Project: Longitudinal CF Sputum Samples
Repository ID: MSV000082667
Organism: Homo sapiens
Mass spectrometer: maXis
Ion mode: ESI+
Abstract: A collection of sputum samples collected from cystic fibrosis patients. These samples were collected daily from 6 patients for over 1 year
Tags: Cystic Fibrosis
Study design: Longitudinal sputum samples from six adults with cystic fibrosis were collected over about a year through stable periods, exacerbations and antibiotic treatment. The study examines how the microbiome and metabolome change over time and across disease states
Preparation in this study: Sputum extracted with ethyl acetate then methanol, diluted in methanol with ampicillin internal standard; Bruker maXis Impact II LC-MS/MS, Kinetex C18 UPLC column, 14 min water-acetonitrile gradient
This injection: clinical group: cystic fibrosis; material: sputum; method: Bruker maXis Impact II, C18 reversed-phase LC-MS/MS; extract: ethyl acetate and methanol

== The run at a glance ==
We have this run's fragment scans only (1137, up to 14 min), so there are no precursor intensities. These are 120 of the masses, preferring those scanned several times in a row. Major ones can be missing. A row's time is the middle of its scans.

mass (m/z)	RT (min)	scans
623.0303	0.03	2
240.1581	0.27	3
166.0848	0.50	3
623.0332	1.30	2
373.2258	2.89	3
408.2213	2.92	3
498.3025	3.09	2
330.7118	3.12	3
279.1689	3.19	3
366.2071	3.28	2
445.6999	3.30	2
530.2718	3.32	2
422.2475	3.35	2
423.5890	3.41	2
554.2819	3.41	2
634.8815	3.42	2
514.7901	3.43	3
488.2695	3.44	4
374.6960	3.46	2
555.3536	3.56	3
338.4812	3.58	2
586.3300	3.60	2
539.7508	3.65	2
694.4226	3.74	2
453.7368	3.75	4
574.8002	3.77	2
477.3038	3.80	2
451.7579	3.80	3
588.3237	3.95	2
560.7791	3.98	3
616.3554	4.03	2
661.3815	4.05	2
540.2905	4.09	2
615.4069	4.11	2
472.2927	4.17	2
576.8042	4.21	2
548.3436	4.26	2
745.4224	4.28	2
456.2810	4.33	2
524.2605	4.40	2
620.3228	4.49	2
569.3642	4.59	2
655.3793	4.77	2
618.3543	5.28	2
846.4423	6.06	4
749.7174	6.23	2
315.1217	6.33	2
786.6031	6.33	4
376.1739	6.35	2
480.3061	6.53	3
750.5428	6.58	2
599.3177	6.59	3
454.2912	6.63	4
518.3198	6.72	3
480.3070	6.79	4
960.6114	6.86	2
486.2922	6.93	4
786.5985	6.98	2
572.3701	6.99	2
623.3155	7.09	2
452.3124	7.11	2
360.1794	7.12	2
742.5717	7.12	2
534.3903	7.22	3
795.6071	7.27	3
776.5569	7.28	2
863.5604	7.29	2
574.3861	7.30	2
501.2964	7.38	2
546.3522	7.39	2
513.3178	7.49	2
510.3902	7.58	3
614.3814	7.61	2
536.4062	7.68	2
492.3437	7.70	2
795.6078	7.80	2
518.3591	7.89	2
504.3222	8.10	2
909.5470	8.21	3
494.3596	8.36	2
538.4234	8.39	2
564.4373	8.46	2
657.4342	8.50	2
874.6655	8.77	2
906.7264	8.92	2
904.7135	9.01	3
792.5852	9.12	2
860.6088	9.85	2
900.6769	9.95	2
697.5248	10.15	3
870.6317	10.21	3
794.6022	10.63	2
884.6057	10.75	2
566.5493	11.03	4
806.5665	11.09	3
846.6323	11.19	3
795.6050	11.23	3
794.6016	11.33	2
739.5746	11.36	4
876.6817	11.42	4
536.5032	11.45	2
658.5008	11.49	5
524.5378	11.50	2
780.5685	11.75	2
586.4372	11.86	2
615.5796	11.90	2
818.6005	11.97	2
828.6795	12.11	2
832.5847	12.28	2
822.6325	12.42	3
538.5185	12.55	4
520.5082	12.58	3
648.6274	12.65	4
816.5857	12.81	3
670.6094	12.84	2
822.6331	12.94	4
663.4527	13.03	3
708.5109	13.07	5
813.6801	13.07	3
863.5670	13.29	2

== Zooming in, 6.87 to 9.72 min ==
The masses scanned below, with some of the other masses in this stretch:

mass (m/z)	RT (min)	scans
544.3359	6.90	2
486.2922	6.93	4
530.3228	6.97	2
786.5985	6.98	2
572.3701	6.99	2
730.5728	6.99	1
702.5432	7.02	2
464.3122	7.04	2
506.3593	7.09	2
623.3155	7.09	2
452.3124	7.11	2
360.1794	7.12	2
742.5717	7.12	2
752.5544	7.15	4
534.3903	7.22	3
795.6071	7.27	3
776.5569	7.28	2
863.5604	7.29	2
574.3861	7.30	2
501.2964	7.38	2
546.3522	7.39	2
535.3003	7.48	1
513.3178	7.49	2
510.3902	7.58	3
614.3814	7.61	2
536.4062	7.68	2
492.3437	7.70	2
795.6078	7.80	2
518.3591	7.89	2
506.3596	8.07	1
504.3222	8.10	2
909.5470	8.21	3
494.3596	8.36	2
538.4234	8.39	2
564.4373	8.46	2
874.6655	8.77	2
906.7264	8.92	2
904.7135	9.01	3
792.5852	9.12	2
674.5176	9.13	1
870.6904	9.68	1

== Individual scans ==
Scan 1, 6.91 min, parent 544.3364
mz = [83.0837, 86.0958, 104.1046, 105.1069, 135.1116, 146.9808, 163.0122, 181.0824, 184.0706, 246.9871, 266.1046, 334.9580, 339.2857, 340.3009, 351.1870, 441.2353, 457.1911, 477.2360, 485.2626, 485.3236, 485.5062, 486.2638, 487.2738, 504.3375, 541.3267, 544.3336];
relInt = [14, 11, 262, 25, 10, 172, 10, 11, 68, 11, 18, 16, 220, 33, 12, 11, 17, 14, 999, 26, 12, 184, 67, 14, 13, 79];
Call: Composition C26H52NNaO7P+; not identified further. Class: Glycerophospholipids.
Annotated peaks:
  146.9808 C2H5NaO4P+
  485.2626 C23H43NaO7P+
  487.2738 C23H45NaO7P+
  544.3336 C26H52NNaO7P+ precursor

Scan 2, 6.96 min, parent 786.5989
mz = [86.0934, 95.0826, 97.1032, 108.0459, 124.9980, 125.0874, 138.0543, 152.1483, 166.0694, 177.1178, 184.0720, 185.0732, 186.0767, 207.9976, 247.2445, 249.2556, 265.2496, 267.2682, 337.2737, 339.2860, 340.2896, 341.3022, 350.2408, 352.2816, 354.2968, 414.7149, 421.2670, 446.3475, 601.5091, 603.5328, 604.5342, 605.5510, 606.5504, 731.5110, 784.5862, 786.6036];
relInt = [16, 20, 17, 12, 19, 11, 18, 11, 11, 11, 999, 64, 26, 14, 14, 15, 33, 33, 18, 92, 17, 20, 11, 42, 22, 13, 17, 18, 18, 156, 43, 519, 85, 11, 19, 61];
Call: Lipid: PC 36:2 (C44H84NO8P, [M+H]+).
Annotated peaks:
  339.2860 C21H39O3+
  352.2816 C21H38NO3+
  605.5510 C42H71NO+•
  606.5504 C35H77NO4P+

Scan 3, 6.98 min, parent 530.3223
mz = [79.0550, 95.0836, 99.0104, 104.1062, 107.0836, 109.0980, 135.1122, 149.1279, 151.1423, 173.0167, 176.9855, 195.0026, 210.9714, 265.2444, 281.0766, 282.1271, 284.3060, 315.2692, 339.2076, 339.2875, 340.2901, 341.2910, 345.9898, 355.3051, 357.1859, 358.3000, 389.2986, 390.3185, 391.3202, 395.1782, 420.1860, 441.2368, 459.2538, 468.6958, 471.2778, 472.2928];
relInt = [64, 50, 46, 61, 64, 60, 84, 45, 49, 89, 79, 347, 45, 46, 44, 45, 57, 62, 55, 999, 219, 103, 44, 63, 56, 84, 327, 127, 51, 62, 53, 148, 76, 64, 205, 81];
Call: Fragments are those of a lysophosphatidylethanolamine. Mass fits LPE 22:4, C27H48NO7P, as [M+H]+.
Annotated peaks:
  195.0026 C5H8O6P+
  281.0766 C10H18O7P+
  339.2875 C21H39O3+
  441.2368 C23H38O6P+

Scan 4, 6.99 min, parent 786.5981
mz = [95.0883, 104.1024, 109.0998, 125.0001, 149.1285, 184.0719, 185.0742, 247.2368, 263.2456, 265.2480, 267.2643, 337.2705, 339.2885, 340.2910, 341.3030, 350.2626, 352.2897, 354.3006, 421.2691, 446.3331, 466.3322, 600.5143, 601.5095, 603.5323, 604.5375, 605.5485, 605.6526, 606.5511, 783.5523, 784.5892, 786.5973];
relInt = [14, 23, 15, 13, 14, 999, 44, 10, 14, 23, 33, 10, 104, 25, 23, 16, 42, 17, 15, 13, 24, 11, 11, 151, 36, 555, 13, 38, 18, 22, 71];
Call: PC 36:2, C44H84NO8P, [M+H]+; phosphatidylcholine by its class-specific fragments.

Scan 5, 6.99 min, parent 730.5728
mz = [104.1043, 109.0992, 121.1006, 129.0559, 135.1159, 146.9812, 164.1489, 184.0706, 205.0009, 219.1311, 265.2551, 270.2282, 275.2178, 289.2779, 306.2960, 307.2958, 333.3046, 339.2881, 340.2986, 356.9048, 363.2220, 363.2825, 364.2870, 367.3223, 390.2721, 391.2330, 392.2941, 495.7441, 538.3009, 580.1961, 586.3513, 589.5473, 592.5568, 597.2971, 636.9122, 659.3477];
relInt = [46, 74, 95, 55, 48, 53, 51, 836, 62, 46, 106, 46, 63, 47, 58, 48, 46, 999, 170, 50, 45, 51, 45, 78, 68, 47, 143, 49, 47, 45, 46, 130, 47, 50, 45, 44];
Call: Composition C41H81NO7P+; not identified further. Class: Glycerophospholipids.
Annotated peaks:
  109.0992 C8H13+
  121.1006 C9H13+
  135.1159 C10H15+
  275.2178 C15H31O4+
  307.2958 C21H39O+
  339.2881 C21H39O3+
  340.2986 C24H38N+
  390.2721 C20H41NO4P+
  589.5473 C39H73O3+

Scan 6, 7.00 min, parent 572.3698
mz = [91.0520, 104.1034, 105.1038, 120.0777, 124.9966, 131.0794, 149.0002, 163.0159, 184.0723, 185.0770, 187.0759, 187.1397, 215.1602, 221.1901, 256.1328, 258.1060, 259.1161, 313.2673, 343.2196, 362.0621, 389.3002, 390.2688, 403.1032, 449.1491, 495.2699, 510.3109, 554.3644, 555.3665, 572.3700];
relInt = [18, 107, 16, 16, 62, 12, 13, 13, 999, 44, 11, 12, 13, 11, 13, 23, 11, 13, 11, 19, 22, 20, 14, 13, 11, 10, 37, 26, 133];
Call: C30H55NO7P+; most likely C30H54NO7P as [M+H]+. No structure assigned.

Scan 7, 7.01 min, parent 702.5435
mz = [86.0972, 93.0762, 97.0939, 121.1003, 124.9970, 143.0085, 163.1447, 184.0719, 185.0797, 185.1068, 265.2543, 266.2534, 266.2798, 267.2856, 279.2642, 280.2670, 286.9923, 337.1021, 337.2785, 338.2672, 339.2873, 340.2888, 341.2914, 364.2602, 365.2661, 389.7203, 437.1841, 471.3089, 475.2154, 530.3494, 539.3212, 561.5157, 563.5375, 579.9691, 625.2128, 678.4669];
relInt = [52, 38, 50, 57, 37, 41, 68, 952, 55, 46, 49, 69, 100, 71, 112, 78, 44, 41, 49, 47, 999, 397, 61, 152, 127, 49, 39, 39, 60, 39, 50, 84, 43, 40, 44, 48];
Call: Composition C39H77NO7P+; not identified further. Class: Glycerophospholipids.
Annotated peaks:
  121.1003 C9H13+
  143.0085 C2H8O5P+
  185.0797 C9H13O4+
  279.2642 C19H35O+
  338.2672 C20H36NO3+
  339.2873 C21H39O3+
  365.2661 C22H37O4+
  563.5375 C37H71O3+

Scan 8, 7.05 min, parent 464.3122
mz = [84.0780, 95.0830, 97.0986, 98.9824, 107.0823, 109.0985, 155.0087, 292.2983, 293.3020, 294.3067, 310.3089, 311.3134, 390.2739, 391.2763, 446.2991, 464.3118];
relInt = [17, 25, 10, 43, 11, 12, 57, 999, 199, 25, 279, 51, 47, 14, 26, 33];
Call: LPE O-18:2, C23H46NO6P, [M+H]+ (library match). The chain is known only by its carbons and double bonds. Class: ether lysophosphatidylethanolamine.
Annotated peaks:
  155.0087 C3H8O5P+
  292.2983 C20H38N+
  310.3089 C20H40NO+
  390.2739 C20H41NO4P+
  446.2991 C23H45NO5P+
  464.3118 C23H47NO6P+ precursor

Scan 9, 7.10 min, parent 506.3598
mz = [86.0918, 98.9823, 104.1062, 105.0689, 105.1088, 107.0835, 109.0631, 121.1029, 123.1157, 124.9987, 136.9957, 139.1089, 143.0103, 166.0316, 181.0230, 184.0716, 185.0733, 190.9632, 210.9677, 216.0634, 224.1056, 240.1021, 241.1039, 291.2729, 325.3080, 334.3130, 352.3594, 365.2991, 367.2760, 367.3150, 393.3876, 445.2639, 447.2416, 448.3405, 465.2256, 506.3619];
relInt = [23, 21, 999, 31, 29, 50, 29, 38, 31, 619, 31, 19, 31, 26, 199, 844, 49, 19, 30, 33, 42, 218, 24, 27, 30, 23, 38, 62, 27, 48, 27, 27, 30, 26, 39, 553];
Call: Tentative: LPC O-18:2 (C26H52NO6P, [M+H]+). The chain is known only by its carbons and double bonds. (ether lysophosphatidylcholine).
Annotated peaks:
  98.9823 H4O4P+
  104.1062 C5H14NO+
  124.9987 C2H6O4P+
  506.3619 C26H53NO6P+ precursor

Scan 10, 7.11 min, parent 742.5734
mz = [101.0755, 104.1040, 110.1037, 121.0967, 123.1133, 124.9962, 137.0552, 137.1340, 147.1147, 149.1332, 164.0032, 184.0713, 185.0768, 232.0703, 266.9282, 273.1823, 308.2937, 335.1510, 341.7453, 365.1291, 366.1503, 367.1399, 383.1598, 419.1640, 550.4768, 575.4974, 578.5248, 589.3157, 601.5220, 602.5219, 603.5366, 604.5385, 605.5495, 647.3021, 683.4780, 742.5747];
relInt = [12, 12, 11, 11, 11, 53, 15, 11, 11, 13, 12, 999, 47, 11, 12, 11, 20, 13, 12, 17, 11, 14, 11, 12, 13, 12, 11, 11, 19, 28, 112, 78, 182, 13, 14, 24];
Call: Lipid: PC O-34:3 (C42H80NO7P, [M+H]+).
Annotated peaks:
  604.5385 C35H75NO4P+
  742.5747 C42H81NO7P+ precursor

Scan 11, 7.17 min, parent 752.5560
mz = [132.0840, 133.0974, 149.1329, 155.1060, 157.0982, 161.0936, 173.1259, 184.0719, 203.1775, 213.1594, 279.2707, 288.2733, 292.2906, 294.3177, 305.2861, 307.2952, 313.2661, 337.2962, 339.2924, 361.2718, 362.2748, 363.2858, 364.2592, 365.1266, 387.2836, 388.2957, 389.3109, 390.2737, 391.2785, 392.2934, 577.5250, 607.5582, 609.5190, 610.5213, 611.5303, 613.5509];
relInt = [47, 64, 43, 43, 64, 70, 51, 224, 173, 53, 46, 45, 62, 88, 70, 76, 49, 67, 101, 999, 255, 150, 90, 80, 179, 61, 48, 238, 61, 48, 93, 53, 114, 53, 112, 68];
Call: Composition C43H79NO7P+; not identified further. Class: Glycerophospholipids.
Annotated peaks:
  155.1060 C9H15O2+
  203.1775 C15H23+
  307.2952 C21H39O+
  361.2718 C23H37O3+
  363.2858 C23H39O3+
  392.2934 C27H38NO+
  577.5250 C34H74O4P+
  607.5582 C39H75O4+
  613.5509 C41H73O3+

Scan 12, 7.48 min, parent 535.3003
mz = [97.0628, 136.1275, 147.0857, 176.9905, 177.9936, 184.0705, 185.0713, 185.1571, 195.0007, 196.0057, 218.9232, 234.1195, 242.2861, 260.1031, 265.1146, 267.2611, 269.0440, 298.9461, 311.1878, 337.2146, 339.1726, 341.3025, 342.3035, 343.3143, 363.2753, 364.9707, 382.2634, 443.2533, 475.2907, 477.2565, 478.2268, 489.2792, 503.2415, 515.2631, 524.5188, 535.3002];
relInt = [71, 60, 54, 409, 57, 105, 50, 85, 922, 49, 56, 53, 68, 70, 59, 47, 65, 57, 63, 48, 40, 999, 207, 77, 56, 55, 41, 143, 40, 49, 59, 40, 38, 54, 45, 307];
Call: A weak lead: LPG 18:0, C24H49O9P, [M+Na]+.
Annotated peaks:
  176.9905 C3H7NaO5P+
  195.0007 C3H9NaO6P+
  265.1146 C9H23NaO5P+
  341.3025 C21H41O3+
  443.2533 C23H40O6P+
  535.3002 C24H49NaO9P+ precursor

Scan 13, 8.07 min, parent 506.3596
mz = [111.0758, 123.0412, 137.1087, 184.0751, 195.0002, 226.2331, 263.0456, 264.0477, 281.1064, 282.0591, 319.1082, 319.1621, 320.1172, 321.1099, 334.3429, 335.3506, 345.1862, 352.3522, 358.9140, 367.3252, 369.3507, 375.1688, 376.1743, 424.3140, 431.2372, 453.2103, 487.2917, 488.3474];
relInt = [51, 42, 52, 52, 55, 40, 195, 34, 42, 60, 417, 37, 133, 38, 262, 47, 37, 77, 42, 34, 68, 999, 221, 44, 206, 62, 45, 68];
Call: Tentative composition C26H53NO6P+. Some main peaks are unassigned, so the spectrum may be mixed.

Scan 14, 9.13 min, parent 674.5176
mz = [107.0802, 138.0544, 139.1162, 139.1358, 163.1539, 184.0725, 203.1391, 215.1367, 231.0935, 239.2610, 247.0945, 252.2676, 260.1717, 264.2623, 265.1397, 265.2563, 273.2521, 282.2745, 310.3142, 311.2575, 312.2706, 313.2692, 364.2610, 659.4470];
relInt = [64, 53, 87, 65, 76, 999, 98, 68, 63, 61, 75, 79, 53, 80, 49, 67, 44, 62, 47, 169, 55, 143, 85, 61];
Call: Tentative composition C36H73N3O6P+. This scan alone may not settle the call.
Annotated peaks:
  107.0802 C3H11N2O2+
  138.0544 C7H8NO2+
  215.1367 C10H19N2O3+
  252.2676 C17H34N+
  273.2521 C15H33N2O2+
  364.2610 C25H34NO+

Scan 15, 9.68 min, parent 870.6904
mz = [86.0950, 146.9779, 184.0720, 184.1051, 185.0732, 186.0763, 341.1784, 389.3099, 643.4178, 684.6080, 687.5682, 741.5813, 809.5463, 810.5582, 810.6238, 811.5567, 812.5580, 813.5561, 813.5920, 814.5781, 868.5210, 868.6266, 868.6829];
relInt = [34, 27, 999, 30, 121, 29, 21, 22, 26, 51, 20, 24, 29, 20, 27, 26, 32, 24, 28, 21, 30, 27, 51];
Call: C50H97NO8P+; most likely C50H96NO8P as [M+H]+. No structure assigned. Class: Glycerophospholipids.

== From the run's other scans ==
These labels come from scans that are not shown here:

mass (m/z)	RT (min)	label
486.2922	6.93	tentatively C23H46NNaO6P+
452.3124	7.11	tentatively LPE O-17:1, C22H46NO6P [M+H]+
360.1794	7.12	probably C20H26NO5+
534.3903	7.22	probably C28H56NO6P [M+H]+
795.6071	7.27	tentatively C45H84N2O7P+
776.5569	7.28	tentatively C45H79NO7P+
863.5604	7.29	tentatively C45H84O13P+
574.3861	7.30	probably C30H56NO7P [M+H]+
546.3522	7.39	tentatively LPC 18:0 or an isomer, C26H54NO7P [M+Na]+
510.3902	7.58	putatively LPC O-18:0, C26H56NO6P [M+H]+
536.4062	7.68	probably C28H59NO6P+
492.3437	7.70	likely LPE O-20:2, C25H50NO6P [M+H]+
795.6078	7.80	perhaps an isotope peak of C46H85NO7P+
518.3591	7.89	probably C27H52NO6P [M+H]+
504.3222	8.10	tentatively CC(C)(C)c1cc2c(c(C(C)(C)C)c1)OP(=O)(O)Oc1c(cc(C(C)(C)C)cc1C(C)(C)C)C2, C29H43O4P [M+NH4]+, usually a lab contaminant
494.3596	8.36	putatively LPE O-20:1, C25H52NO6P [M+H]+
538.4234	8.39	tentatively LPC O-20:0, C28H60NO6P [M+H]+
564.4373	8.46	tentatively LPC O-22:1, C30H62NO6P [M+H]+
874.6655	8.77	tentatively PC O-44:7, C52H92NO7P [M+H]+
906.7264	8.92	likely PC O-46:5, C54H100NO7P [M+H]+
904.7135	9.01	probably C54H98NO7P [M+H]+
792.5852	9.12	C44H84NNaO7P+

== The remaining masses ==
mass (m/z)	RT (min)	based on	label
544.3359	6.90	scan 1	C26H52NNaO7P+
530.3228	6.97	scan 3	LPE 22:4, C27H48NO7P [M+H]+
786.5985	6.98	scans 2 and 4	PC 36:2, C44H84NO8P [M+H]+
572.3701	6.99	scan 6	probably C30H54NO7P [M+H]+
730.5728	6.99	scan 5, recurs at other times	C41H81NO7P+ (perhaps background, or a peak's tail)
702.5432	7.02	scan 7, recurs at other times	C39H77NO7P+ (perhaps background, or a peak's tail)
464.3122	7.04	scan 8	putatively LPE O-18:2, C23H46NO6P [M+H]+
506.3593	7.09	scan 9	tentatively LPC O-18:2 or an isomer, C26H52NO6P [M+H]+
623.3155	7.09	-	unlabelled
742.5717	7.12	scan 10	PC O-34:3, C42H80NO7P [M+H]+
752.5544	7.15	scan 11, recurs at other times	C43H79NO7P+ (perhaps background, or a peak's tail)
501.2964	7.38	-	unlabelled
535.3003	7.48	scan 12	tentatively LPG 18:0, C24H49O9P [M+Na]+
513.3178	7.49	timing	probably [M+H]+ of the molecule that gives 535.3003 (tentatively LPG 18:0)
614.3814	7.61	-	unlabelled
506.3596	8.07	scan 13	tentatively C26H53NO6P+ (the spectrum may be mixed)
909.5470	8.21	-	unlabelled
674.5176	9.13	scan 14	tentatively C36H73N3O6P+
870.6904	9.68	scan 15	probably C50H96NO8P [M+H]+

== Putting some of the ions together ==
- At 7.48 min, 2 masses probably come from one molecule, tentatively LPG 18:0 (C24H49O9P): 535.3003 [M+Na]+ and 513.3178 [M+H]+.